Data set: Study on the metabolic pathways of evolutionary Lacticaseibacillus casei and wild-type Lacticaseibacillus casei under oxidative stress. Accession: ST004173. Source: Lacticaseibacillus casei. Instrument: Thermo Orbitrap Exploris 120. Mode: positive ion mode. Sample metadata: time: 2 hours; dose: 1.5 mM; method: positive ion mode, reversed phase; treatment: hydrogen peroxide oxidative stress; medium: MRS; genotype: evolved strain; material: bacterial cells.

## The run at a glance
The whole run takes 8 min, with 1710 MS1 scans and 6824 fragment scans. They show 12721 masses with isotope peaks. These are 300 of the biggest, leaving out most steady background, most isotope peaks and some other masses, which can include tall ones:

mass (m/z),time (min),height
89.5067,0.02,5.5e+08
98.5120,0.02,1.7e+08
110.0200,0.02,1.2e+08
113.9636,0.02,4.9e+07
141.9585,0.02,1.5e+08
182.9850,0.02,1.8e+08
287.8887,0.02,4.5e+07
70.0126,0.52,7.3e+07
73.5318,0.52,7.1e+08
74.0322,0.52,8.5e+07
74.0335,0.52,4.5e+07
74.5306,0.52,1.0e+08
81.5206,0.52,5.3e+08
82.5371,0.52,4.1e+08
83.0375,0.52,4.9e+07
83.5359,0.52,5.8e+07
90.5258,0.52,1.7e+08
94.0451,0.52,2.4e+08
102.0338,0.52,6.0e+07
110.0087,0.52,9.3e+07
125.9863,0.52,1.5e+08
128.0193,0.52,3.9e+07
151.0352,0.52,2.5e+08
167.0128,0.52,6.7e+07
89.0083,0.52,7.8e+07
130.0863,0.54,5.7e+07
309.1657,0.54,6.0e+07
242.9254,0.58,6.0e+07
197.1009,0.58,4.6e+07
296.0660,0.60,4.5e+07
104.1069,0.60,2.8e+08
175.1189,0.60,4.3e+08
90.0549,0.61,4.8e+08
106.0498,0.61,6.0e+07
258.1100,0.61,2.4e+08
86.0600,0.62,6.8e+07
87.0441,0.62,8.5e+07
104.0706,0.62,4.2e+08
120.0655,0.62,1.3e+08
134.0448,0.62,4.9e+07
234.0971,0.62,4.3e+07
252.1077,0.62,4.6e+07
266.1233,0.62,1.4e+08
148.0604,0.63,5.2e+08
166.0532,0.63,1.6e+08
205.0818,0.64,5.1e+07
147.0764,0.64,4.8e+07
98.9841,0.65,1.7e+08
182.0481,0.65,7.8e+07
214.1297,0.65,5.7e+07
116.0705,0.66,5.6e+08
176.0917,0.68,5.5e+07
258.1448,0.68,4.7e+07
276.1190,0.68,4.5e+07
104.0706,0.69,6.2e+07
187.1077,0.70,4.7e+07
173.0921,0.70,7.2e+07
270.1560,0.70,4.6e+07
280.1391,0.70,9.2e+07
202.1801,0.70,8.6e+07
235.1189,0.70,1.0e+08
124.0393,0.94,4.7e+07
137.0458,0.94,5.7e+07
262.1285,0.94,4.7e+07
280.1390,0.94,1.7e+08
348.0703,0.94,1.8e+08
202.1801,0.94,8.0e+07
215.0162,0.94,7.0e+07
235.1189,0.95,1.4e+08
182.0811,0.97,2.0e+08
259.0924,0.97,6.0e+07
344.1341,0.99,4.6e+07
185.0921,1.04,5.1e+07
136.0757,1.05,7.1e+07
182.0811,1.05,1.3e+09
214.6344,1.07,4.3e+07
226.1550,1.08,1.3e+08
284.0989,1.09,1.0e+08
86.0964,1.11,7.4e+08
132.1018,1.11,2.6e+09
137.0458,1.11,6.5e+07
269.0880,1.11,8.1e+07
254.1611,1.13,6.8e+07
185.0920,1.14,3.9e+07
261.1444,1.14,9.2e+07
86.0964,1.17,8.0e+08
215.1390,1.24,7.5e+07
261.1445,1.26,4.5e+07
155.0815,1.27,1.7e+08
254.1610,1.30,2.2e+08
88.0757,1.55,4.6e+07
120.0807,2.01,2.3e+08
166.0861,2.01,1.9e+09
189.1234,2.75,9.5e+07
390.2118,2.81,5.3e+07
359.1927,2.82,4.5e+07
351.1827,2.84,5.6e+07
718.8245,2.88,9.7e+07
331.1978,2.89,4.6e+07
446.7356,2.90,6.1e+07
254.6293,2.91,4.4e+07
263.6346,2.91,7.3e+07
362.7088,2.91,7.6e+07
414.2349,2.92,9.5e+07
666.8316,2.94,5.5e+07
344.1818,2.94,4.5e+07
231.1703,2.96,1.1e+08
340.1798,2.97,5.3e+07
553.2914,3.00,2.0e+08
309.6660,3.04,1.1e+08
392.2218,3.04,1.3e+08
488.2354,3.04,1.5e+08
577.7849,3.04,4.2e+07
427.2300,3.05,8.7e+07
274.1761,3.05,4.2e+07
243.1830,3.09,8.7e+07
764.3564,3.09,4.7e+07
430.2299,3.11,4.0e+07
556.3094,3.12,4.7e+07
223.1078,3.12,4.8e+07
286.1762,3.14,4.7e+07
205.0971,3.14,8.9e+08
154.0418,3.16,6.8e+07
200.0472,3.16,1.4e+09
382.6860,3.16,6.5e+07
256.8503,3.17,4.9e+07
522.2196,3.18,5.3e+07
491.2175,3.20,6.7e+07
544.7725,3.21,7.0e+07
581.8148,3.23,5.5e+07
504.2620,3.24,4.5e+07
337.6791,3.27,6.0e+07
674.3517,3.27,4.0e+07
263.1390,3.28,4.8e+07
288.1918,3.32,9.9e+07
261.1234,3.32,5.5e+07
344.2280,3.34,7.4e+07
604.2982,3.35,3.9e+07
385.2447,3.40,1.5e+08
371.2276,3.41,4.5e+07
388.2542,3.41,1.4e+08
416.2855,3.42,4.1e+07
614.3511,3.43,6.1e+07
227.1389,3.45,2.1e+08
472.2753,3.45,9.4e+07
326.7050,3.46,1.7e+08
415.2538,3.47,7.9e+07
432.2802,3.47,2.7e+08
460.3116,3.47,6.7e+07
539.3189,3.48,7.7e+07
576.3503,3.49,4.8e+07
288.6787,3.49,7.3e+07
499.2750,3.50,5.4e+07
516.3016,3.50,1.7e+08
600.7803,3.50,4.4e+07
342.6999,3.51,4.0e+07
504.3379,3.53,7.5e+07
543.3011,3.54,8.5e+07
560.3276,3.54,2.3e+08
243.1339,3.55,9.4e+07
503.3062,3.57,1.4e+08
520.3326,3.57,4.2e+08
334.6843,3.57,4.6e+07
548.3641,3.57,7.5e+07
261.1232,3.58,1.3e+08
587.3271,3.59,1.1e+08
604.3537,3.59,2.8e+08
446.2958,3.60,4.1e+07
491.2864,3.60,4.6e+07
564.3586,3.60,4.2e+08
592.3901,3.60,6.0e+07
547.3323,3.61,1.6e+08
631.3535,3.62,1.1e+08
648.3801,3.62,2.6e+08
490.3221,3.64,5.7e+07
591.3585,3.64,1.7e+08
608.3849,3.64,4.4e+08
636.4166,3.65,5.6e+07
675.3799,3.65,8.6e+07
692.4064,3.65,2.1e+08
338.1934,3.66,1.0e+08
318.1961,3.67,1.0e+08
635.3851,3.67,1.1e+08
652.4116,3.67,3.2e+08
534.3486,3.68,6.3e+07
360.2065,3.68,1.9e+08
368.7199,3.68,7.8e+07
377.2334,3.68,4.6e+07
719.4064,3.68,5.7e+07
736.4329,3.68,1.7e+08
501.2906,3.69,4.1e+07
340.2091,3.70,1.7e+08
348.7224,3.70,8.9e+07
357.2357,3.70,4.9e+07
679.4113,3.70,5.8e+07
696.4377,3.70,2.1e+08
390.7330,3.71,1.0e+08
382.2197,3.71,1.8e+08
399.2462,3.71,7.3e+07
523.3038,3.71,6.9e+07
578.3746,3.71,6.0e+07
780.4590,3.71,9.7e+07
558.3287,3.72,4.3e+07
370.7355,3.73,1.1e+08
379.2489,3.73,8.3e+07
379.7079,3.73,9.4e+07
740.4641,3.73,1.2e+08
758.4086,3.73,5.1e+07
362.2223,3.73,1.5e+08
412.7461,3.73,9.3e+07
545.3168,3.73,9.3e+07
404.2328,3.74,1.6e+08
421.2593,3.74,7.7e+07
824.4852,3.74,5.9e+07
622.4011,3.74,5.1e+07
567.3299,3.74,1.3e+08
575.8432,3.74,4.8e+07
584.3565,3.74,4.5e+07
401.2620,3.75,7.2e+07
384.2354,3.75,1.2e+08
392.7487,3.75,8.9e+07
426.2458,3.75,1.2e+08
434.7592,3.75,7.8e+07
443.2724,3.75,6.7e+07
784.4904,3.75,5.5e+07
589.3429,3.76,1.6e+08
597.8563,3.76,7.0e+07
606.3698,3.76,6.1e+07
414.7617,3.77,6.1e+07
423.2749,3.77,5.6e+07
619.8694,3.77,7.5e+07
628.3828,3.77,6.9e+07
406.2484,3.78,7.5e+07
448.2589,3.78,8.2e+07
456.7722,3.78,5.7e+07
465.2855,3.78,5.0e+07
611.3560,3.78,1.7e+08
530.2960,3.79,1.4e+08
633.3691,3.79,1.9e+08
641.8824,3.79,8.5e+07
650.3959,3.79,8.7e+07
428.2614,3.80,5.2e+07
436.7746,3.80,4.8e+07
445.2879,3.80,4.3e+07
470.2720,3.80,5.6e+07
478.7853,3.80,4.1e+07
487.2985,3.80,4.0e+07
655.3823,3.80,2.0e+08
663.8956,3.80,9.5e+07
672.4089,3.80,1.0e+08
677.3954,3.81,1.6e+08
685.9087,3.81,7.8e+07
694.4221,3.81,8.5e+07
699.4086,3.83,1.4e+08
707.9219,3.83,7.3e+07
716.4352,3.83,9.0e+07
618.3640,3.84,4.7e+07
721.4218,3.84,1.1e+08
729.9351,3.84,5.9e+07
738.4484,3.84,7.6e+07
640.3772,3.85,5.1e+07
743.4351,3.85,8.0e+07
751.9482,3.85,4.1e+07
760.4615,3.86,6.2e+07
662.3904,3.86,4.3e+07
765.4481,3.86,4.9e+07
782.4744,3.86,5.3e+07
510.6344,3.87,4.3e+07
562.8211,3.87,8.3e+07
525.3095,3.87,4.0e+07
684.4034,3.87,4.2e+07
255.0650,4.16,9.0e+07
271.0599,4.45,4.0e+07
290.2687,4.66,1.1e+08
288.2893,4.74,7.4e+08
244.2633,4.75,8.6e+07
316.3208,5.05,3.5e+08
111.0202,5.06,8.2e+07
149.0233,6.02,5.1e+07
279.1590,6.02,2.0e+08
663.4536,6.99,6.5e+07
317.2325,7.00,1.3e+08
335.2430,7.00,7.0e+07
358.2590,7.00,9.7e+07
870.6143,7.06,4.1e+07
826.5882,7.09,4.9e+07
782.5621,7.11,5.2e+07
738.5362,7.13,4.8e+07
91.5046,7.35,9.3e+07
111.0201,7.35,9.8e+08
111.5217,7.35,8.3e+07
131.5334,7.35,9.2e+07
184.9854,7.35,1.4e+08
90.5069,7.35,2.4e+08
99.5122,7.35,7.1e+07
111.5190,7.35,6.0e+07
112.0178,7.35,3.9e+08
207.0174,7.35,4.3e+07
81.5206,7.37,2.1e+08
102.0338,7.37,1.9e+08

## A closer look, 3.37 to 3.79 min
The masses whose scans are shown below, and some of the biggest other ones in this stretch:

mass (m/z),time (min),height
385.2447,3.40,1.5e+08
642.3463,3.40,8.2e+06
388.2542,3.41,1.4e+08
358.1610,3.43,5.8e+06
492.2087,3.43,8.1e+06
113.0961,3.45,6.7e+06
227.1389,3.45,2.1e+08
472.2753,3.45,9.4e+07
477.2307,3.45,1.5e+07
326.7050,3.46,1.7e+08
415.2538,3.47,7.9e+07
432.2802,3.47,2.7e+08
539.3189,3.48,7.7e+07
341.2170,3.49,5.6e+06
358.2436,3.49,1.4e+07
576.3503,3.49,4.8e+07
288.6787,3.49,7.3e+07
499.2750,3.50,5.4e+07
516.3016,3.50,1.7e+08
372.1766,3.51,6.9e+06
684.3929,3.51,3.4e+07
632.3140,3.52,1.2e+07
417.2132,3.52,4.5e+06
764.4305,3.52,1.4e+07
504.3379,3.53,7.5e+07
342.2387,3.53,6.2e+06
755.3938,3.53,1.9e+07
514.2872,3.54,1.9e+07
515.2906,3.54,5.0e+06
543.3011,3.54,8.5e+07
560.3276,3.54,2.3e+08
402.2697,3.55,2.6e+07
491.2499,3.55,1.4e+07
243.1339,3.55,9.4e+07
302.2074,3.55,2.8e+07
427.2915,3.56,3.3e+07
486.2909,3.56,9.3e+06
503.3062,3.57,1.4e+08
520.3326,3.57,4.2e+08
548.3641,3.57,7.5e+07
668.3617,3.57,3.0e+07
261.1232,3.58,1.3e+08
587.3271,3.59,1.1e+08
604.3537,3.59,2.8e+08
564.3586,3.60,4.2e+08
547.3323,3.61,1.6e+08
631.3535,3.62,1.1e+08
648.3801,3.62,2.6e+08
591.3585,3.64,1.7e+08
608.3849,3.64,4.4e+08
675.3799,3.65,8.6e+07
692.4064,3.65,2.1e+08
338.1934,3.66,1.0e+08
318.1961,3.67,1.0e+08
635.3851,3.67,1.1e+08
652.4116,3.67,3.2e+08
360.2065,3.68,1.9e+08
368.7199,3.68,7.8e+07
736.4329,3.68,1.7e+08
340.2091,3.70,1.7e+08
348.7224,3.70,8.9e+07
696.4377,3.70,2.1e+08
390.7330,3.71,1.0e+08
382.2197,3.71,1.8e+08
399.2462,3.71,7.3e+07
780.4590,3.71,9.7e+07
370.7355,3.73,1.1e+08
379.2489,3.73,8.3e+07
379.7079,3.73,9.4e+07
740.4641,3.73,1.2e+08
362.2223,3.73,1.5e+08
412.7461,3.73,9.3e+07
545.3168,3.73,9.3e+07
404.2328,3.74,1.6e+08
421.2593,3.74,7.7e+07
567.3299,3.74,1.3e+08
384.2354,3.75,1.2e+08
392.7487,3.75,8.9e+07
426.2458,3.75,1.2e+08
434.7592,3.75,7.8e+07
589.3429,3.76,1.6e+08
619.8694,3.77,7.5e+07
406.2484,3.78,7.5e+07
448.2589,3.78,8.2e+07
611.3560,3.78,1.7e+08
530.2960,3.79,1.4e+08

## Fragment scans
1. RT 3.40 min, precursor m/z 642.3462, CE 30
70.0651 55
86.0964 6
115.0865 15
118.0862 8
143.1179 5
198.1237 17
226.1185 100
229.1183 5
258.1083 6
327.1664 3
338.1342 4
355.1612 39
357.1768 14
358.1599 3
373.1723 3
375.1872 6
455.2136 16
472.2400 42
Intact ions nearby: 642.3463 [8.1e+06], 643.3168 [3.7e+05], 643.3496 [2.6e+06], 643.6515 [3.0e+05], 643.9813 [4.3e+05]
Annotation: Likely formula C28H47N7O10 ([M+H]+, ion C28H48N7O10+).
Peak assignments: 472.2400 C20H34N5O8+ loss of C8H14N2O2; 455.2136 C20H31N4O8+ loss of C8H17N3O2; 375.1872 C15H27N4O7+; 357.1768 C15H25N4O6+; 355.1612 C15H23N4O6+; 258.1083 C10H16N3O5+; 229.1183 C10H17N2O4+; 226.1185 C10H16N3O3+; 198.1237 C9H16N3O2+; 143.1179 C7H15N2O+; 118.0862 C5H12NO2+; 115.0865 C5H11N2O+; 86.0964 C5H12N+; 70.0651 C4H8N+

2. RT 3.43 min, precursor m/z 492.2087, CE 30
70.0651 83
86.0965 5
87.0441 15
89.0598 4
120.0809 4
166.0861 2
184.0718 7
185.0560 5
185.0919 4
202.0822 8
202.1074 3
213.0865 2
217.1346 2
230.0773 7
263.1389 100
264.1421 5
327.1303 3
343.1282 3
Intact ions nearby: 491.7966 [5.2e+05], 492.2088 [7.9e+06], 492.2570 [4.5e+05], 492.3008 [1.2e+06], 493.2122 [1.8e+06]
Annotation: Likely formula C22H29N5O8 ([M+H]+, ion C22H30N5O8+).
Peak assignments: 263.1389 C14H19N2O3+; 230.0773 C8H12N3O5+; 202.0822 C7H12N3O4+; 185.0560 C7H9N2O4+; 184.0718 C7H10N3O3+; 89.0598 C4H9O2+; 87.0441 C4H7O2+; 86.0965 C5H12N+; 70.0651 C4H8N+
Candidates for C22H29N5O8 [M+H]+, with the chance of each: NC(=O)CC(N)C(=O)NC(CC(=O)O)C(=O)N1CCCC1C(=O)NC(Cc1ccccc1)C(=O)O (in silico) 0.21; other 0.79

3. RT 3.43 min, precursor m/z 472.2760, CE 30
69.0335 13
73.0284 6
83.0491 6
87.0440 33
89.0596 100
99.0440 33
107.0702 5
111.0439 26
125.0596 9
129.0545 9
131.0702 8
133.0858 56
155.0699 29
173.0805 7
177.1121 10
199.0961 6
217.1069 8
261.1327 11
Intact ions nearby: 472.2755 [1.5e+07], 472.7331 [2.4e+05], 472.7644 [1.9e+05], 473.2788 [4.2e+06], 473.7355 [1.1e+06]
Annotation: Likely formula C20H38O11 ([M+NH4]+, ion C20H42NO11+).
Peak assignments: 217.1069 C10H17O5+; 199.0961 C10H15O4+; 177.1121 C8H17O4+; 173.0805 C8H13O4+; 155.0699 C8H11O3+; 133.0858 C6H13O3+; 131.0702 C6H11O3+; 129.0545 C6H9O3+; 125.0596 C7H9O2+; 111.0439 C6H7O2+; 107.0702 C4H11O3+; 99.0440 C5H7O2+; 89.0596 C4H9O2+; 87.0440 C4H7O2+; 83.0491 C5H7O+; 73.0284 C3H5O2+; 69.0335 C4H5O+
Candidates for C20H38O11 [M+NH4]+, with the chance of each: OCCOCCOCCOCCOC1COC2C(OCCOCCOCCO)COC12 (in silico) 0.12; OCCOCCOCCOCCOC=COC=COCCOCCOCCOCCO (in silico) 0.03; other 0.85

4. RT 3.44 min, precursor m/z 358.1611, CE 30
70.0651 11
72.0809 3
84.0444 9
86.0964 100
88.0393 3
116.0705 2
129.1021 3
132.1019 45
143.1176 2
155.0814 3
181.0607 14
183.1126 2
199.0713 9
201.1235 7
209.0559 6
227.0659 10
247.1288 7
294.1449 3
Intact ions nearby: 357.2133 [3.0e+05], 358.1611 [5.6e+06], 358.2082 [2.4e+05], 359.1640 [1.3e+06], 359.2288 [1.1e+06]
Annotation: Likely formula C15H23N3O7 ([M+H]+, ion C15H24N3O7+).
Peak assignments: 247.1288 C10H19N2O5+ loss of C5H5NO2; 227.0659 C9H11N2O5+ loss of C6H13NO2; 209.0559 C9H9N2O4+ loss of C6H15NO3; 201.1235 C9H17N2O3+ loss of C6H7NO4; 199.0713 C8H11N2O4+ loss of C7H13NO3; 181.0607 C8H9N2O3+ loss of C7H15NO4; 132.1019 C6H14NO2+; 86.0964 C5H12N+; 84.0444 C4H6NO+; 70.0651 C4H8N+
Candidates for C15H23N3O7 [M+H]+, with the chance of each: CCC(C)C(NC(=O)C(CC(=O)O)NC(=O)C1CCC(=O)N1)C(=O)O (in silico) 0.14; other 0.86

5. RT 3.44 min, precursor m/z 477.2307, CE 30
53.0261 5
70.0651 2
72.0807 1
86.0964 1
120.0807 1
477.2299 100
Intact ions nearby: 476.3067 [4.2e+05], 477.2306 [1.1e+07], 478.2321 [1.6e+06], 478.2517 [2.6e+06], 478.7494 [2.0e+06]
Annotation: Comes out with scan 3, and the two masses fit one molecule, C20H38O11, as [M+NH4]+ there and [M+Na]+ here. From this scan alone: Ion formula C21H34N4NaO7+; adduct and structure open. Another ion of the same compound would help confirm this.
Peak assignments: 477.2299 C21H34N4NaO7+ precursor; 120.0807 C8H10N+; 86.0964 C5H12N+; 72.0807 C4H10N+; 70.0651 C4H8N+

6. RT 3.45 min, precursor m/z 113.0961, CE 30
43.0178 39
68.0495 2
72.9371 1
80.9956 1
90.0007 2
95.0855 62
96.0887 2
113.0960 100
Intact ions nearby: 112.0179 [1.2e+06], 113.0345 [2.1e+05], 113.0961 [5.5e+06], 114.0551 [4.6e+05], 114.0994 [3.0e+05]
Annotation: Ion formula C7H13O+; adduct and structure open. Possibly formed in the source.
Peak assignments: 113.0960 C7H13O+ precursor; 95.0855 C7H11+ loss of H2O; 43.0178 C2H3O+ loss of C5H10

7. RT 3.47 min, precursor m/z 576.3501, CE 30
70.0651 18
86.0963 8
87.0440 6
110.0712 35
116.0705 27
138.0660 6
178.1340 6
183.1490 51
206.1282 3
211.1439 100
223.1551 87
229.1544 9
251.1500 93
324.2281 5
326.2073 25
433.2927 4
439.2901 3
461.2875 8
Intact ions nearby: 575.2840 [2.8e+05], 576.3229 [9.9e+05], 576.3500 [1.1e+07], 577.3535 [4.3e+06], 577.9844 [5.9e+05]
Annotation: Likely formula C28H45N7O6 ([M+H]+, ion C28H46N7O6+). Likely class: Polypeptides.
Peak assignments: 461.2875 C23H37N6O4+ loss of C5H9NO2; 433.2927 C22H37N6O3+ loss of C6H9NO3; 326.2073 C16H28N3O4+; 324.2281 C17H30N3O3+; 251.1500 C12H19N4O2+; 229.1544 C11H21N2O3+; 223.1551 C11H19N4O+; 211.1439 C11H19N2O2+; 183.1490 C10H19N2O+; 178.1340 C10H16N3+; 138.0660 C6H8N3O+; 116.0705 C5H10NO2+; 110.0712 C5H8N3+; 87.0440 C4H7O2+; 86.0963 C5H12N+; 70.0651 C4H8N+

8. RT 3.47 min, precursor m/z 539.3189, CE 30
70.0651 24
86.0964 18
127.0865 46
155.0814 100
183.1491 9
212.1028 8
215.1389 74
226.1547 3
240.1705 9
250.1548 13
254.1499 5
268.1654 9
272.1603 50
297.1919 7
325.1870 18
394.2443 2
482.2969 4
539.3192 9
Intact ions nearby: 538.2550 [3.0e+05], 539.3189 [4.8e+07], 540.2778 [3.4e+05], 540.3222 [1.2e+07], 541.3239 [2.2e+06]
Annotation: Likely formula C25H42N6O7 ([M+H]+, ion C25H43N6O7+). Likely class: Polypeptides.
Peak assignments: 539.3192 C25H43N6O7+ precursor; 325.1870 C15H25N4O4+; 297.1919 C14H25N4O3+; 272.1603 C12H22N3O4+; 268.1654 C13H22N3O3+; 254.1499 C12H20N3O3+; 250.1548 C13H20N3O2+; 240.1705 C12H22N3O2+; 215.1389 C10H19N2O3+; 212.1028 C9H14N3O3+; 183.1491 C10H19N2O+; 155.0814 C7H11N2O2+; 127.0865 C6H11N2O+; 86.0964 C5H12N+; 70.0651 C4H8N+
Candidates for C25H42N6O7 [M+H]+, with the chance of each: CCC(C)C(NC(=O)C1CCCN1C(=O)CN)C(=O)NCC(=O)N1CCCC1C(=O)NC(C(=O)O)C(C)C 0.25; CC(C)CC(NC(=O)C1CCCN1C(=O)CN)C(=O)NCC(=O)N1CCCC1C(=O)NC(C(=O)O)C(C)C (in silico) 0.06; other 0.69

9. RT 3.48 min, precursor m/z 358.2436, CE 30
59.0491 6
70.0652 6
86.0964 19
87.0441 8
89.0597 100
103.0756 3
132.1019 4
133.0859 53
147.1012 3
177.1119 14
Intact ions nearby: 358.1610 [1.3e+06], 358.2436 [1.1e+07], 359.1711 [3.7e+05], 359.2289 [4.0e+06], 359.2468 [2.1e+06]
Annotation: Likely formula C15H32O8 ([M+NH4]+, ion C15H36NO8+). Likely class: Organooxygen compounds.
Peak assignments: 177.1119 C8H17O4+; 133.0859 C6H13O3+; 89.0597 C4H9O2+; 87.0441 C4H7O2+; 59.0491 C3H7O+
Candidates for C15H32O8 [M+NH4]+, with the chance of each: COCCOCCOCCOCCOCCOCCOCCO 0.24; OCCCOCCOCCOCCOCCOCCOCCO 0.21; CC(O)COCCOCCOCCOCCOCCOCCO 0.07; other 0.48

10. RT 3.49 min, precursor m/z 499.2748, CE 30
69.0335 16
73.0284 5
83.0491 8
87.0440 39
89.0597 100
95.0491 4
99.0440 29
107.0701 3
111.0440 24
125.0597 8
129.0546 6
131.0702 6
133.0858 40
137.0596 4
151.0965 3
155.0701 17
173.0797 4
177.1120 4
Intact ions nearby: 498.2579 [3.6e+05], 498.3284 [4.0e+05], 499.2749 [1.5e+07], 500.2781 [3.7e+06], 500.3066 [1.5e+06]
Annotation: Likely formula C22H42O12 ([M+H]+, ion C22H43O12+).
Peak assignments: 177.1120 C8H17O4+; 155.0701 C8H11O3+; 137.0596 C8H9O2+; 133.0858 C6H13O3+; 131.0702 C6H11O3+; 129.0546 C6H9O3+; 125.0597 C7H9O2+; 111.0440 C6H7O2+; 99.0440 C5H7O2+; 89.0597 C4H9O2+; 87.0440 C4H7O2+; 83.0491 C5H7O+; 73.0284 C3H5O2+; 69.0335 C4H5O+
Candidates for C22H42O12 [M+H]+, with the chance of each: OCCOCCOCCOCCOC1COC2C(OCCOCCOCCOCCO)COC12 0.43; O=C(CCCCC(=O)OCCOCCOCCOCCO)OCCOCCOCCOCCO 0.11; other 0.46

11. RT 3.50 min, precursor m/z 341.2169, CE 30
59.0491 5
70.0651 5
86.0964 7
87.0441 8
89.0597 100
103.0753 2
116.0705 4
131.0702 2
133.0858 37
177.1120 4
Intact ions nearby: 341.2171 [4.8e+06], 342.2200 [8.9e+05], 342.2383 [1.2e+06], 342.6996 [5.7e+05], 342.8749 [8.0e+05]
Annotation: Appears at about the same time as scan 9, and the two masses fit one molecule, C15H32O8, as [M+NH4]+ there and [M+H]+ here. So this ion is probably C15H33O8+.
Peak assignments: 177.1120 C8H17O4+ loss of C7H16O4; 133.0858 C6H13O3+; 89.0597 C4H9O2+; 87.0441 C4H7O2+; 59.0491 C3H7O+
Candidates for C15H32O8 [M+H]+, with the chance of each: CC(O)COCCOCCOCCOCCOCCOCCO 0.26; COCCOCCOCCOCCOCCOCCOCCO 0.21; OCCCOCCOCCOCCOCCOCCOCCO 0.10; CC(CO)OCCOCCOCCOCCOCCOCCO (in silico) 0.08; other 0.35

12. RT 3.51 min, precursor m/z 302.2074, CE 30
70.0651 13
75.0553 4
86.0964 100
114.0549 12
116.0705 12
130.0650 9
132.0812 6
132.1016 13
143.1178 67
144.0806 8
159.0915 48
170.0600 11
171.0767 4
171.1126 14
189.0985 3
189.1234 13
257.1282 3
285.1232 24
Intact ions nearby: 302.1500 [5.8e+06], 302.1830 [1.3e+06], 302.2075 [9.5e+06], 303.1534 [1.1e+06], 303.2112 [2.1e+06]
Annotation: Likely formula C14H27N3O4 ([M+H]+, ion C14H28N3O4+).
Peak assignments: 189.1234 C8H17N2O3+ loss of C6H11NO; 171.1126 C8H15N2O2+ loss of C6H13NO2; 159.0915 C10H11N2+; 144.0806 C10H10N+; 143.1178 C7H15N2O+ loss of C7H13NO3; 132.1016 C6H14NO2+ loss of C8H14N2O2; 132.0812 C9H10N+; 130.0650 C9H8N+; 116.0705 C5H10NO2+ loss of C9H18N2O2; 114.0549 C5H8NO2+ loss of C9H20N2O2; 86.0964 C5H12N+; 70.0651 C4H8N+
Candidates for C14H27N3O4 [M+H]+, with the chance of each: CC(C)CC(N)C(=O)NCC(=O)NC(CC(C)C)C(=O)O 0.13; Leu-Gly-Ile, CCC(C)C(NC(=O)CNC(=O)C(N)CC(C)C)C(=O)O 0.08; Ile-Gly-Leu, CCC(C)C(N)C(=O)NCC(=O)NC(CC(C)C)C(=O)O 0.07; Ile-Gly-Ile, CCC(C)C(N)C(=O)NCC(=O)NC(C(=O)O)C(C)CC 0.05; other 0.67

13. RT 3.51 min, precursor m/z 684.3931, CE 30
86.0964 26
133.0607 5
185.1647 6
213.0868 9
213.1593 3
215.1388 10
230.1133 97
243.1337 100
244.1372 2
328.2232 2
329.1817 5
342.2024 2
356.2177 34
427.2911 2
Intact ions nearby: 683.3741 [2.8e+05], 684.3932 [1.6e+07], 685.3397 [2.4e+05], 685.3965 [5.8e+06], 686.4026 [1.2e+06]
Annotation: Ion formula C31H54N7O10+; adduct and structure open. Likely class: Carboxylic acids and derivatives.
Peak assignments: 356.2177 C17H30N3O5+; 329.1817 C14H25N4O5+; 243.1337 C11H19N2O4+; 230.1133 C9H16N3O4+; 215.1388 C10H19N2O3+; 213.0868 C9H13N2O4+; 185.1647 C10H21N2O+; 133.0607 C4H9N2O3+; 86.0964 C5H12N+

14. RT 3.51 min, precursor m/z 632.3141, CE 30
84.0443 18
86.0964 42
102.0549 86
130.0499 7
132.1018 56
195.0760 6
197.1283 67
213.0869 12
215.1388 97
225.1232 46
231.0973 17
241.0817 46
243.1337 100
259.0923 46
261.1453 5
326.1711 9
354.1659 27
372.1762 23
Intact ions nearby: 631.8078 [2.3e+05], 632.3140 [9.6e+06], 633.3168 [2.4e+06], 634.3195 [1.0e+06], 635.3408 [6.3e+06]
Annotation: Likely formula C27H45N5O12 ([M+H]+, ion C27H46N5O12+). Likely class: Carboxylic acids and derivatives.
Peak assignments: 372.1762 C16H26N3O7+; 354.1659 C16H24N3O6+; 326.1711 C15H24N3O5+; 261.1453 C11H21N2O5+; 259.0923 C10H15N2O6+; 243.1337 C11H19N2O4+; 241.0817 C10H13N2O5+; 231.0973 C9H15N2O5+; 225.1232 C11H17N2O3+; 215.1388 C10H19N2O3+; 213.0869 C9H13N2O4+; 197.1283 C10H17N2O2+; 195.0760 C9H11N2O3+; 132.1018 C6H14NO2+; 130.0499 C5H8NO3+; 102.0549 C4H8NO2+; 86.0964 C5H12N+; 84.0443 C4H6NO+

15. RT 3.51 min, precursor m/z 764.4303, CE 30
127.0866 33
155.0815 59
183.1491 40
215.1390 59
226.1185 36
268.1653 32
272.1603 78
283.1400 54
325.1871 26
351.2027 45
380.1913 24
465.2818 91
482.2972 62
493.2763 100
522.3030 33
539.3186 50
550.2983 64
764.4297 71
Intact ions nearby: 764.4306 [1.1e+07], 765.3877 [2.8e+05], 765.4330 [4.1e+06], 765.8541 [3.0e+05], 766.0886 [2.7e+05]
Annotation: Likely formula C35H57N9O10 ([M+H]+, ion C35H58N9O10+). Likely class: Polypeptides.
Peak assignments: 764.4297 C35H58N9O10+ precursor; 550.2983 C25H40N7O7+; 539.3186 C25H43N6O7+; 380.1913 C16H30NO9+; 351.2027 C17H27N4O4+; 325.1871 C15H25N4O4+; 283.1400 C12H19N4O4+; 272.1603 C12H22N3O4+; 268.1653 C13H22N3O3+; 226.1185 C10H16N3O3+; 215.1390 C10H19N2O3+; 183.1491 C10H19N2O+; 155.0815 C7H11N2O2+; 127.0866 C6H11N2O+
Candidates for C35H57N9O10 [M+H]+, with the chance of each: CCC(C)C(NC(=O)C1CCCN1C(=O)CNC(=O)C(C)NC(=O)C1CCCN1C(=O)CN)C(=O)NCC(=O)N1CCCC1C(=O)NC(C(=O)O)C(C)C 0.29; CC(C)CC(NC(=O)C1CCCN1C(=O)CNC(=O)C(C)NC(=O)C1CCCN1C(=O)CN)C(=O)NCC(=O)N1CCCC1C(=O)NC(C(=O)O)C(C)C (in silico) 0.07; other 0.64

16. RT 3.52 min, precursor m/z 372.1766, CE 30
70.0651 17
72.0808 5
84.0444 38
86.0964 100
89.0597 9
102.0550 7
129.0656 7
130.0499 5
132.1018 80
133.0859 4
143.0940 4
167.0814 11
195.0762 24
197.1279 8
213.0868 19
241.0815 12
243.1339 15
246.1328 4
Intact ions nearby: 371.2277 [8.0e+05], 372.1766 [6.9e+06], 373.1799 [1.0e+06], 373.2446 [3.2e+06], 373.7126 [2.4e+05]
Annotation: Elutes with scan 14, whose fragments include this mass, so it may be a piece broken off in the ion source. Without that clue: Ion formula C16H26N3O7+; adduct and structure open. Likely class: Carboxylic acids and derivatives.
Peak assignments: 243.1339 C11H19N2O4+ loss of C5H7NO3; 241.0815 C10H13N2O5+ loss of C6H13NO2; 213.0868 C9H13N2O4+ loss of C7H13NO3; 197.1279 C10H17N2O2+ loss of C6H9NO5; 195.0762 C9H11N2O3+ loss of C7H15NO4; 167.0814 C8H11N2O2+; 133.0859 C6H13O3+; 132.1018 C6H14NO2+; 130.0499 C5H8NO3+; 129.0656 C5H9N2O2+; 102.0550 C4H8NO2+; 89.0597 C4H9O2+; 86.0964 C5H12N+; 84.0444 C4H6NO+; 72.0808 C4H10N+; 70.0651 C4H8N+
Candidates for C16H27N3O8 [M+H-H2O]+, with the chance of each: Glu-Glu-Leu, CC(C)CC(NC(=O)C(CCC(=O)O)NC(=O)C(N)CCC(=O)O)C(=O)O 0.10; Glu-Glu-Ile, CCC(C)C(NC(=O)C(CCC(=O)O)NC(=O)C(N)CCC(=O)O)C(=O)O 0.04; other 0.86

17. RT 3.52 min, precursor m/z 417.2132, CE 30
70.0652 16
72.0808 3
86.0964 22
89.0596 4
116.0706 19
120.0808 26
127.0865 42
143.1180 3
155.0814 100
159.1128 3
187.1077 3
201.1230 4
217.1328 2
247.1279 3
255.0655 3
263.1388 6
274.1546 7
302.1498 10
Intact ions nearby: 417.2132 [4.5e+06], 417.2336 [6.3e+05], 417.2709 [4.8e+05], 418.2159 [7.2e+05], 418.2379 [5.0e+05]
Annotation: Likely formula C21H28N4O5 ([M+H]+, ion C21H29N4O5+). Likely class: Polypeptides.
Peak assignments: 302.1498 C16H20N3O3+ loss of C5H9NO2; 274.1546 C15H20N3O2+ loss of C6H9NO3; 263.1388 C14H19N2O3+ loss of C7H10N2O2; 155.0814 C7H11N2O2+; 127.0865 C6H11N2O+; 120.0808 C8H10N+; 116.0706 C5H10NO2+; 86.0964 C5H12N+; 70.0652 C4H8N+
Candidates for C21H28N4O5 [M+H]+, with the chance of each: NCC(=O)N1CCCC1C(=O)NC(Cc1ccccc1)C(=O)N1CCCC1C(=O)O (in silico) 0.21; other 0.79

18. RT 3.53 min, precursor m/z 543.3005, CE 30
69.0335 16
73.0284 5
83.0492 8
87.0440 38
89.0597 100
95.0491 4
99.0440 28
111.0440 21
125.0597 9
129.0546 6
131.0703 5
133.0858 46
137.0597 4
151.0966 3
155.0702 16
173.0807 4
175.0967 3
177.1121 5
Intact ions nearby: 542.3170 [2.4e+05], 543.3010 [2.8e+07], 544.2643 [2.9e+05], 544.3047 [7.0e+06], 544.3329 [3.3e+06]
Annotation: Likely formula C24H46O13 ([M+H]+, ion C24H47O13+).
Peak assignments: 177.1121 C8H17O4+; 173.0807 C8H13O4+; 155.0702 C8H11O3+; 133.0858 C6H13O3+; 131.0703 C6H11O3+; 129.0546 C6H9O3+; 125.0597 C7H9O2+; 111.0440 C6H7O2+; 99.0440 C5H7O2+; 89.0597 C4H9O2+; 87.0440 C4H7O2+; 83.0492 C5H7O+; 73.0284 C3H5O2+; 69.0335 C4H5O+
Candidates for C24H46O13 [M+H]+, with the chance of each: OCCOCCOCCOCCOCCOC1COC2C(OCCOCCOCCOCCO)COC12 (in silico) 0.09; O=C(O)CCCCC(=O)OCCOCCOCCOCCOCCOCCOCCOCCOCCO 0.04; other 0.87

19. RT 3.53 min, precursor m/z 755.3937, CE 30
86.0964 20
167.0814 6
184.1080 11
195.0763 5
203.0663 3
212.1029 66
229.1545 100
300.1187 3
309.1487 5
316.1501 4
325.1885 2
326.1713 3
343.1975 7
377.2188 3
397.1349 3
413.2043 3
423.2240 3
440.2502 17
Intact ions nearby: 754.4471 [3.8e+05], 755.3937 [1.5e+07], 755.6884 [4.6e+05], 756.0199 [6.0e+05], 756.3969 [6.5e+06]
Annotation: Likely formula C33H54N8O12 ([M+H]+, ion C33H55N8O12+).
Peak assignments: 343.1975 C15H27N4O5+; 316.1501 C13H22N3O6+; 309.1487 C20H21O3+; 229.1545 C11H21N2O3+; 212.1029 C9H14N3O3+; 195.0763 C9H11N2O3+; 184.1080 C8H14N3O2+; 167.0814 C8H11N2O2+; 86.0964 C5H12N+

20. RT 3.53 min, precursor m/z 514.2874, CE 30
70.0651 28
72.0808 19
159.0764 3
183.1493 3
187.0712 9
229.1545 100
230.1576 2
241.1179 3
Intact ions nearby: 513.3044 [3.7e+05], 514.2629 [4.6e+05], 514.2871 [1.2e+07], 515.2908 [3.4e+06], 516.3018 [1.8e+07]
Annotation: Ion formula C23H40N5O8+; adduct and structure open.
Peak assignments: 229.1545 C11H21N2O3+; 187.0712 C7H11N2O4+; 72.0808 C4H10N+; 70.0651 C4H8N+

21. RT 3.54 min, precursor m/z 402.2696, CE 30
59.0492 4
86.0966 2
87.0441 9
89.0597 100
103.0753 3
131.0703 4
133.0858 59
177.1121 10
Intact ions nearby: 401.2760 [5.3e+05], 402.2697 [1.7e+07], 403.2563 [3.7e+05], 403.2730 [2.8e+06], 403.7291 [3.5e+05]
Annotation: Likely formula C17H36O9 ([M+NH4]+, ion C17H40NO9+). Likely class: Organooxygen compounds.
Peak assignments: 177.1121 C8H17O4+; 133.0858 C6H13O3+; 89.0597 C4H9O2+; 87.0441 C4H7O2+; 59.0492 C3H7O+
Candidates for C17H36O9 [M+NH4]+, with the chance of each: COCCOCCOCCOCCOCCOCCOCCOCCO 0.23; OCCOCCOCCOCCCOCCOCCOCCOCCO (in silico) 0.06; OCCOCCOCCCOCCOCCOCCOCCOCCO (in silico) 0.03; other 0.68

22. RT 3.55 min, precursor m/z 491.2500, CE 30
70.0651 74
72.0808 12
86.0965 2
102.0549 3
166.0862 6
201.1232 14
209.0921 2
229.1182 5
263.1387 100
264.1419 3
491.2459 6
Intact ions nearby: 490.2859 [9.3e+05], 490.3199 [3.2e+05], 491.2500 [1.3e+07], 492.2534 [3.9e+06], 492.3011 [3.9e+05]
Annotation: Ion formula C24H35N4O7+; adduct and structure open. Likely class: Carboxylic acids and derivatives.
Peak assignments: 491.2459 C24H35N4O7+ precursor; 263.1387 C14H19N2O3+; 229.1182 C10H17N2O4+; 201.1232 C9H17N2O3+; 166.0862 C9H12NO2+; 72.0808 C4H10N+; 70.0651 C4H8N+

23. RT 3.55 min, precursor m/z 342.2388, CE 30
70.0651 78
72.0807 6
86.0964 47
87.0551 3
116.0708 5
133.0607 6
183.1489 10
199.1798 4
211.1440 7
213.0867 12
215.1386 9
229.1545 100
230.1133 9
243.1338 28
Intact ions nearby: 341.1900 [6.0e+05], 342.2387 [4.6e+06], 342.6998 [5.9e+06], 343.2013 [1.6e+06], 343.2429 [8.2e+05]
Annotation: Level 3: C17H31N3O4 | [M+H]+ | diprotin A or isomer | CCC(C)C(N)C(=O)N1CCCC1C(=O)NC(C(=O)O)C(C)CC. Class: Organic acids and derivatives > Carboxylic acids and derivatives.
Peak assignments: 229.1545 C11H21N2O3+ loss of C6H11NO; 211.1440 C11H19N2O2+ loss of C6H13NO2; 183.1489 C10H19N2O+ loss of C7H13NO3; 116.0708 C5H10NO2+; 86.0964 C5H12N+; 72.0807 C4H10N+; 70.0651 C4H8N+

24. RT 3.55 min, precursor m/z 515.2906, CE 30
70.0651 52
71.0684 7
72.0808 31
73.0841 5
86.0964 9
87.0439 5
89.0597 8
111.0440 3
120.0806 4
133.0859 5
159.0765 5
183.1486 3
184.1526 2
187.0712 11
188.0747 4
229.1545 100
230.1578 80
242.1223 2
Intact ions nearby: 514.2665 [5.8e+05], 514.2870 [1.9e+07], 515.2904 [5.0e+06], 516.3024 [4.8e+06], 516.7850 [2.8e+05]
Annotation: Ion formula C23H40N5O8+; adduct and structure open. What was isolated is the M+1 isotope of that ion.

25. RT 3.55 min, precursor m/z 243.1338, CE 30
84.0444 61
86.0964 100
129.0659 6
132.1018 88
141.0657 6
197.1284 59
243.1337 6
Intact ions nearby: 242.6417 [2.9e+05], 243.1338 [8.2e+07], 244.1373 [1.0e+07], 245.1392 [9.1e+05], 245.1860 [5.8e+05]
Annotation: Ion formula C11H19N2O4+; adduct and structure open. Likely class: Carboxylic acids and derivatives.
Peak assignments: 243.1337 C11H19N2O4+ precursor; 197.1284 C10H17N2O2+ loss of CH2O2; 141.0657 C6H9N2O2+ loss of C5H10O2; 132.1018 C6H14NO2+ loss of C5H5NO2; 129.0659 C5H9N2O2+ loss of C6H10O2; 86.0964 C5H12N+ loss of C6H7NO4; 84.0444 C4H6NO+ loss of C7H13NO3

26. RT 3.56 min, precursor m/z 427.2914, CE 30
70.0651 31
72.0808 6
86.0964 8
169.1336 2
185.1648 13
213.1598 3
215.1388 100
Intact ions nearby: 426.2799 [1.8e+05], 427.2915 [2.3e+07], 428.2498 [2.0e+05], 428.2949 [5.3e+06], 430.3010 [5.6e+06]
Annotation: Likely formula C21H38N4O5 ([M+H]+, ion C21H39N4O5+). Likely class: Polypeptides.
Peak assignments: 215.1388 C10H19N2O3+; 185.1648 C10H21N2O+; 86.0964 C5H12N+; 72.0808 C4H10N+; 70.0651 C4H8N+
Candidates for C21H38N4O5 [M+H]+, with the chance of each: CC(C)CC(NC(=O)C(N)C(C)C)C(=O)N1CCCC1C(=O)NC(C(=O)O)C(C)C 0.15; CCC(C)C(NC(=O)C(N)C(C)C)C(=O)N1CCCC1C(=O)NC(C(=O)O)C(C)C (in silico) 0.07; other 0.78

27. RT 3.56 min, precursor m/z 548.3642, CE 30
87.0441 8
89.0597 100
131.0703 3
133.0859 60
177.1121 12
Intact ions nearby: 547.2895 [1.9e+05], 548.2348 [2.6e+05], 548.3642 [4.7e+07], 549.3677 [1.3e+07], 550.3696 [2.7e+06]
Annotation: Likely formula C24H50O12 ([M+NH4]+, ion C24H54NO12+). Likely class: Organooxygen compounds.
Peak assignments: 177.1121 C8H17O4+; 133.0859 C6H13O3+; 89.0597 C4H9O2+; 87.0441 C4H7O2+
Candidates for C24H50O12 [M+NH4]+, with the chance of each: CCOCCOCCOCCOCCOCCOCCOCCOCCOCCOCCOCCO (in silico) 0.13; other 0.87

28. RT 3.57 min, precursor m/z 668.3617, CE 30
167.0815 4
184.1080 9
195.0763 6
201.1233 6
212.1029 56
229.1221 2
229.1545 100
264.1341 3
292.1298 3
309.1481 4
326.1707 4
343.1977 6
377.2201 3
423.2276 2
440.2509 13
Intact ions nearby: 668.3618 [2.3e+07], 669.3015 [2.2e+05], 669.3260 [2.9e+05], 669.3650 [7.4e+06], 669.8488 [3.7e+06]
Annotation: Likely formula C30H49N7O10 ([M+H]+, ion C30H50N7O10+). Likely class: Peptidomimetics.
Peak assignments: 440.2509 C20H34N5O6+; 343.1977 C15H27N4O5+; 326.1707 C15H24N3O5+; 229.1545 C11H21N2O3+; 212.1029 C9H14N3O3+; 201.1233 C9H17N2O3+; 195.0763 C9H11N2O3+; 184.1080 C8H14N3O2+; 167.0815 C8H11N2O2+

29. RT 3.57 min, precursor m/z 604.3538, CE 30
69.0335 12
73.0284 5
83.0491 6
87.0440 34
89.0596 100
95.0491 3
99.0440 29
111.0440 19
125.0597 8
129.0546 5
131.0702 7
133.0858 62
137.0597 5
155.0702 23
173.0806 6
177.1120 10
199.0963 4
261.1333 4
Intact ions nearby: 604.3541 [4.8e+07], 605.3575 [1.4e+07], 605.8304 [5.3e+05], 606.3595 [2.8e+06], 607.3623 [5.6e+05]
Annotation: Likely formula C26H50O14 ([M+NH4]+, ion C26H54NO14+).
Peak assignments: 199.0963 C10H15O4+; 177.1120 C8H17O4+; 173.0806 C8H13O4+; 155.0702 C8H11O3+; 137.0597 C8H9O2+; 133.0858 C6H13O3+; 131.0702 C6H11O3+; 129.0546 C6H9O3+; 125.0597 C7H9O2+; 111.0440 C6H7O2+; 99.0440 C5H7O2+; 89.0596 C4H9O2+; 87.0440 C4H7O2+; 83.0491 C5H7O+; 73.0284 C3H5O2+; 69.0335 C4H5O+

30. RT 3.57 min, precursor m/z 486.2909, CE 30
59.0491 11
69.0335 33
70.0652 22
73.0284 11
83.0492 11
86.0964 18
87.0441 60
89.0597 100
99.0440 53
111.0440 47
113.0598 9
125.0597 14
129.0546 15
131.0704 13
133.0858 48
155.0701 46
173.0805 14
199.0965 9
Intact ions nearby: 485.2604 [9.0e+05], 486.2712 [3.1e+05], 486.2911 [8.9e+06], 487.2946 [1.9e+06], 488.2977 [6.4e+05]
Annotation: Ion formula C21H44NO11+; adduct and structure open.
Peak assignments: 199.0965 C10H15O4+; 173.0805 C8H13O4+; 155.0701 C8H11O3+; 133.0858 C6H13O3+; 131.0704 C6H11O3+; 129.0546 C6H9O3+; 125.0597 C7H9O2+; 113.0598 C6H9O2+; 111.0440 C6H7O2+; 99.0440 C5H7O2+; 89.0597 C4H9O2+; 87.0441 C4H7O2+; 83.0492 C5H7O+; 73.0284 C3H5O2+; 69.0335 C4H5O+; 59.0491 C3H7O+

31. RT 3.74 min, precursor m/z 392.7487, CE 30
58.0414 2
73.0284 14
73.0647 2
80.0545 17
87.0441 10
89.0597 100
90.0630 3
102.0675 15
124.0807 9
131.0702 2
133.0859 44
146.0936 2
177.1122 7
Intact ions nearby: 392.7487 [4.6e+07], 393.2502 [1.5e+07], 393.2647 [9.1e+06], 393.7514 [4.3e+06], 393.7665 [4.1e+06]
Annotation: Reads as multiply charged ion. Another ion of the same compound would help confirm this.

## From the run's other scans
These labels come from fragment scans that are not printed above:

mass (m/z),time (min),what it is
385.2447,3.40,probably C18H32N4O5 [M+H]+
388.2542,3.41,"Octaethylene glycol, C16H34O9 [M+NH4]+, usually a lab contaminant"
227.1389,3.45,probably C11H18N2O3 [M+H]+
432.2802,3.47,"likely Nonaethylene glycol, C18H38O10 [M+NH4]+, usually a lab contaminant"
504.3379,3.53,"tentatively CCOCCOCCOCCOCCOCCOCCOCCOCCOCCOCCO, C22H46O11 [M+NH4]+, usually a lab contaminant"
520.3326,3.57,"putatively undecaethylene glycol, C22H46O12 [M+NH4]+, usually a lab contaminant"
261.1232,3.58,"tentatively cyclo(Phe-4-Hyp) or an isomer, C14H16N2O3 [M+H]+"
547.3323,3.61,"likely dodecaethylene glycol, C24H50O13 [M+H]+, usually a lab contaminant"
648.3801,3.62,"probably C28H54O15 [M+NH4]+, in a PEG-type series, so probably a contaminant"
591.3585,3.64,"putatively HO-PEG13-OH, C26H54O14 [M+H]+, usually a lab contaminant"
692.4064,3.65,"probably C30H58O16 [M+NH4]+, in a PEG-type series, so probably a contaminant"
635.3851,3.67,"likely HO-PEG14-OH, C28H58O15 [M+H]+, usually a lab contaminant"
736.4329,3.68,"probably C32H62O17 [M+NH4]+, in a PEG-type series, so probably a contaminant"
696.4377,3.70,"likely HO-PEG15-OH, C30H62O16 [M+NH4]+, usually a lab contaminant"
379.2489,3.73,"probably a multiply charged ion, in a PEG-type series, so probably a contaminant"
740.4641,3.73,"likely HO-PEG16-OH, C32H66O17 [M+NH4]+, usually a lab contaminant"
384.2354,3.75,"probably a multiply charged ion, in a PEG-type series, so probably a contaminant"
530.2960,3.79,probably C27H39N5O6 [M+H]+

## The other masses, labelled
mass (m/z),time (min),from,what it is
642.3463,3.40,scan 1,probably C28H47N7O10 [M+H]+
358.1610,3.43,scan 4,probably C15H23N3O7 [M+H]+
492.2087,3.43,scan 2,probably C22H29N5O8 [M+H]+
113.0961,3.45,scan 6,C7H13O+
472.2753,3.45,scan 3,"probably C20H38O11 [M+NH4]+, in a PEG-type series, so probably a contaminant"
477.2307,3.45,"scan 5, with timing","probably C21H34N4NaO7+, though it may just be [M+Na]+ of the molecule that gives 472.2753 (C20H38O11)"
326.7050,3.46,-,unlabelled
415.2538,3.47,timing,"probably [M+H]+ of the molecule that gives 432.2802 (likely Nonaethylene glycol), usually a lab contaminant"
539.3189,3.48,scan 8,probably C25H42N6O7 [M+H]+
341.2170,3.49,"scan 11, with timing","probably [M+H]+ of the molecule that gives 358.2436 (C15H32O8), in a PEG-type series, so probably a contaminant"
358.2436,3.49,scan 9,"probably C15H32O8 [M+NH4]+, in a PEG-type series, so probably a contaminant"
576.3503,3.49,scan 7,probably C28H45N7O6 [M+H]+
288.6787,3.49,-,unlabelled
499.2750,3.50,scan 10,"probably C22H42O12 [M+H]+, in a PEG-type series, so probably a contaminant"
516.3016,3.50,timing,"probably [M+NH4]+ of the molecule that gives 499.2750 (C22H42O12), in a PEG-type series, so probably a contaminant"
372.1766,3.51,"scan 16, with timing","C16H26N3O7+, probably an in-source fragment of the molecule that gives 632.3140 (C27H45N5O12)"
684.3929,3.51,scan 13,C31H54N7O10+
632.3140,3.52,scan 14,probably C27H45N5O12 [M+H]+
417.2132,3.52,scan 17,probably C21H28N4O5 [M+H]+
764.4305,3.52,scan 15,probably C35H57N9O10 [M+H]+
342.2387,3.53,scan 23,"tentatively diprotin A or an isomer, C17H31N3O4 [M+H]+"
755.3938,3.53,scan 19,probably C33H54N8O12 [M+H]+
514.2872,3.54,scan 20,C23H40N5O8+
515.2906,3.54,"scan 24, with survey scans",probably an isotope peak of 514.2872
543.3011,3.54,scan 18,"probably C24H46O13 [M+H]+, in a PEG-type series, so probably a contaminant"
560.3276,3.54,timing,"probably [M+NH4]+ of the molecule that gives 543.3011 (C24H46O13), in a PEG-type series, so probably a contaminant"
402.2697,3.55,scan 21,"probably C17H36O9 [M+NH4]+, in a PEG-type series, so probably a contaminant"
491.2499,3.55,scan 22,C24H35N4O7+
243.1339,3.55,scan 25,C11H19N2O4+
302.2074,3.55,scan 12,probably C14H27N3O4 [M+H]+
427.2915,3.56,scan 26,probably C21H38N4O5 [M+H]+
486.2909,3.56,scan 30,"C21H44NO11+, in a PEG-type series, so probably a contaminant"
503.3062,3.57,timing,"probably [M+H]+ of the molecule that gives 520.3326 (putatively undecaethylene glycol), usually a lab contaminant"
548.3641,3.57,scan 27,"probably C24H50O12 [M+NH4]+, in a PEG-type series, so probably a contaminant"
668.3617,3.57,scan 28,probably C30H49N7O10 [M+H]+
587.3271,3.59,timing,"probably [M+H]+ of the molecule that gives 604.3537 (C26H50O14), in a PEG-type series, so probably a contaminant"
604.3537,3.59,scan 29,"probably C26H50O14 [M+NH4]+, in a PEG-type series, so probably a contaminant"
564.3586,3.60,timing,"probably [M+NH4]+ of the molecule that gives 547.3323 (likely dodecaethylene glycol), usually a lab contaminant"
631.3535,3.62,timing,"probably [M+H]+ of the molecule that gives 648.3801 (C28H54O15), in a PEG-type series, so probably a contaminant"
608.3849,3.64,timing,"probably [M+NH4]+ of the molecule that gives 591.3585 (putatively HO-PEG13-OH), usually a lab contaminant"
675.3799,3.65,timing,"probably [M+H]+ of the molecule that gives 692.4064 (C30H58O16), in a PEG-type series, so probably a contaminant"
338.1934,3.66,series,"probably an ethoxylated polymer, one of a series with steps of C2H4O"
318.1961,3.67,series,"probably an ethoxylated polymer, one of a series with steps of C2H4O"
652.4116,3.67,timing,"probably [M+NH4]+ of the molecule that gives 635.3851 (likely HO-PEG14-OH), usually a lab contaminant"
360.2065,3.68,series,"probably an ethoxylated polymer, one of a series with steps of C2H4O"
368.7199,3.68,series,"probably an ethoxylated polymer, one of a series with steps of C2H4O"
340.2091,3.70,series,"probably an ethoxylated polymer, one of a series with steps of C2H4O"
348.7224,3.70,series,"probably an ethoxylated polymer, one of a series with steps of C2H4O"
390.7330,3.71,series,"probably an ethoxylated polymer, one of a series with steps of C2H4O"
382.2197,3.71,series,"probably an ethoxylated polymer, one of a series with steps of C2H4O"
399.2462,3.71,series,"probably an ethoxylated polymer, one of a series with steps of C2H4O"
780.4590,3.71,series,"probably an ethoxylated polymer, one of a series with steps of C2H4O"
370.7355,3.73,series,"probably an ethoxylated polymer, one of a series with steps of C2H4O"
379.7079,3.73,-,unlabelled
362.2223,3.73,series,"probably an ethoxylated polymer, one of a series with steps of C2H4O"
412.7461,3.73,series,"probably an ethoxylated polymer, one of a series with steps of C2H4O"
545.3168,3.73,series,"probably an ethoxylated polymer, one of a series with steps of C2H4O"
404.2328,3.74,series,"probably an ethoxylated polymer, one of a series with steps of C2H4O"
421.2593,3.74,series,"probably an ethoxylated polymer, one of a series with steps of C2H4O"
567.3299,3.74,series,"probably an ethoxylated polymer, one of a series with steps of C2H4O"
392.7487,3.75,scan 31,"probably a multiply charged ion, in a PEG-type series, so probably a contaminant"
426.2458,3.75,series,"probably an ethoxylated polymer, one of a series with steps of C2H4O"
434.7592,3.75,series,"probably an ethoxylated polymer, one of a series with steps of C2H4O"
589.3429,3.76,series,"probably an ethoxylated polymer, one of a series with steps of C2H4O"
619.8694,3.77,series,"probably an ethoxylated polymer, one of a series with steps of C2H4O"
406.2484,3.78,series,"probably an ethoxylated polymer, one of a series with steps of C2H4O"
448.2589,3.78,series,"probably an ethoxylated polymer, one of a series with steps of C2H4O"
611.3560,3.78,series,"probably an ethoxylated polymer, one of a series with steps of C2H4O"

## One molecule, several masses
- At 3.47 min, 2 masses probably come from one molecule, likely Nonaethylene glycol (C18H38O10), usually a lab contaminant: 432.2802 [M+NH4]+ and 415.2538 [M+H]+.
- At 3.49 min, 2 masses probably come from one molecule, C15H32O8, in a PEG-type series, so probably a contaminant: 358.2436 [M+NH4]+ and 341.2170 [M+H]+.
- At 3.50 min, 2 masses probably come from one molecule, C22H42O12, in a PEG-type series, so probably a contaminant: 499.2750 [M+H]+ and 516.3016 [M+NH4]+.
- At 3.52 min, 2 masses probably come from one molecule, C27H45N5O12: 632.3140 [M+H]+ and 372.1766 fragment.
- At 3.54 min, 2 masses probably come from one molecule, C24H46O13, in a PEG-type series, so probably a contaminant: 543.3011 [M+H]+ and 560.3276 [M+NH4]+.
- At 3.57 min, 2 masses probably come from one molecule, putatively undecaethylene glycol (C22H46O12), usually a lab contaminant: 520.3326 [M+NH4]+ and 503.3062 [M+H]+.
- At 3.59 min, 2 masses probably come from one molecule, C26H50O14, in a PEG-type series, so probably a contaminant: 604.3537 [M+NH4]+ and 587.3271 [M+H]+.
- At 3.61 min, 2 masses probably come from one molecule, likely dodecaethylene glycol (C24H50O13), usually a lab contaminant: 547.3323 [M+H]+ and 564.3586 [M+NH4]+.
- At 3.62 min, 2 masses probably come from one molecule, C28H54O15, in a PEG-type series, so probably a contaminant: 648.3801 [M+NH4]+ and 631.3535 [M+H]+.
- At 3.64 min, 2 masses probably come from one molecule, putatively HO-PEG13-OH (C26H54O14), usually a lab contaminant: 591.3585 [M+H]+ and 608.3849 [M+NH4]+.
- At 3.65 min, 2 masses probably come from one molecule, C30H58O16, in a PEG-type series, so probably a contaminant: 692.4064 [M+NH4]+ and 675.3799 [M+H]+.
- At 3.67 min, 2 masses probably come from one molecule, likely HO-PEG14-OH (C28H58O15), usually a lab contaminant: 635.3851 [M+H]+ and 652.4116 [M+NH4]+.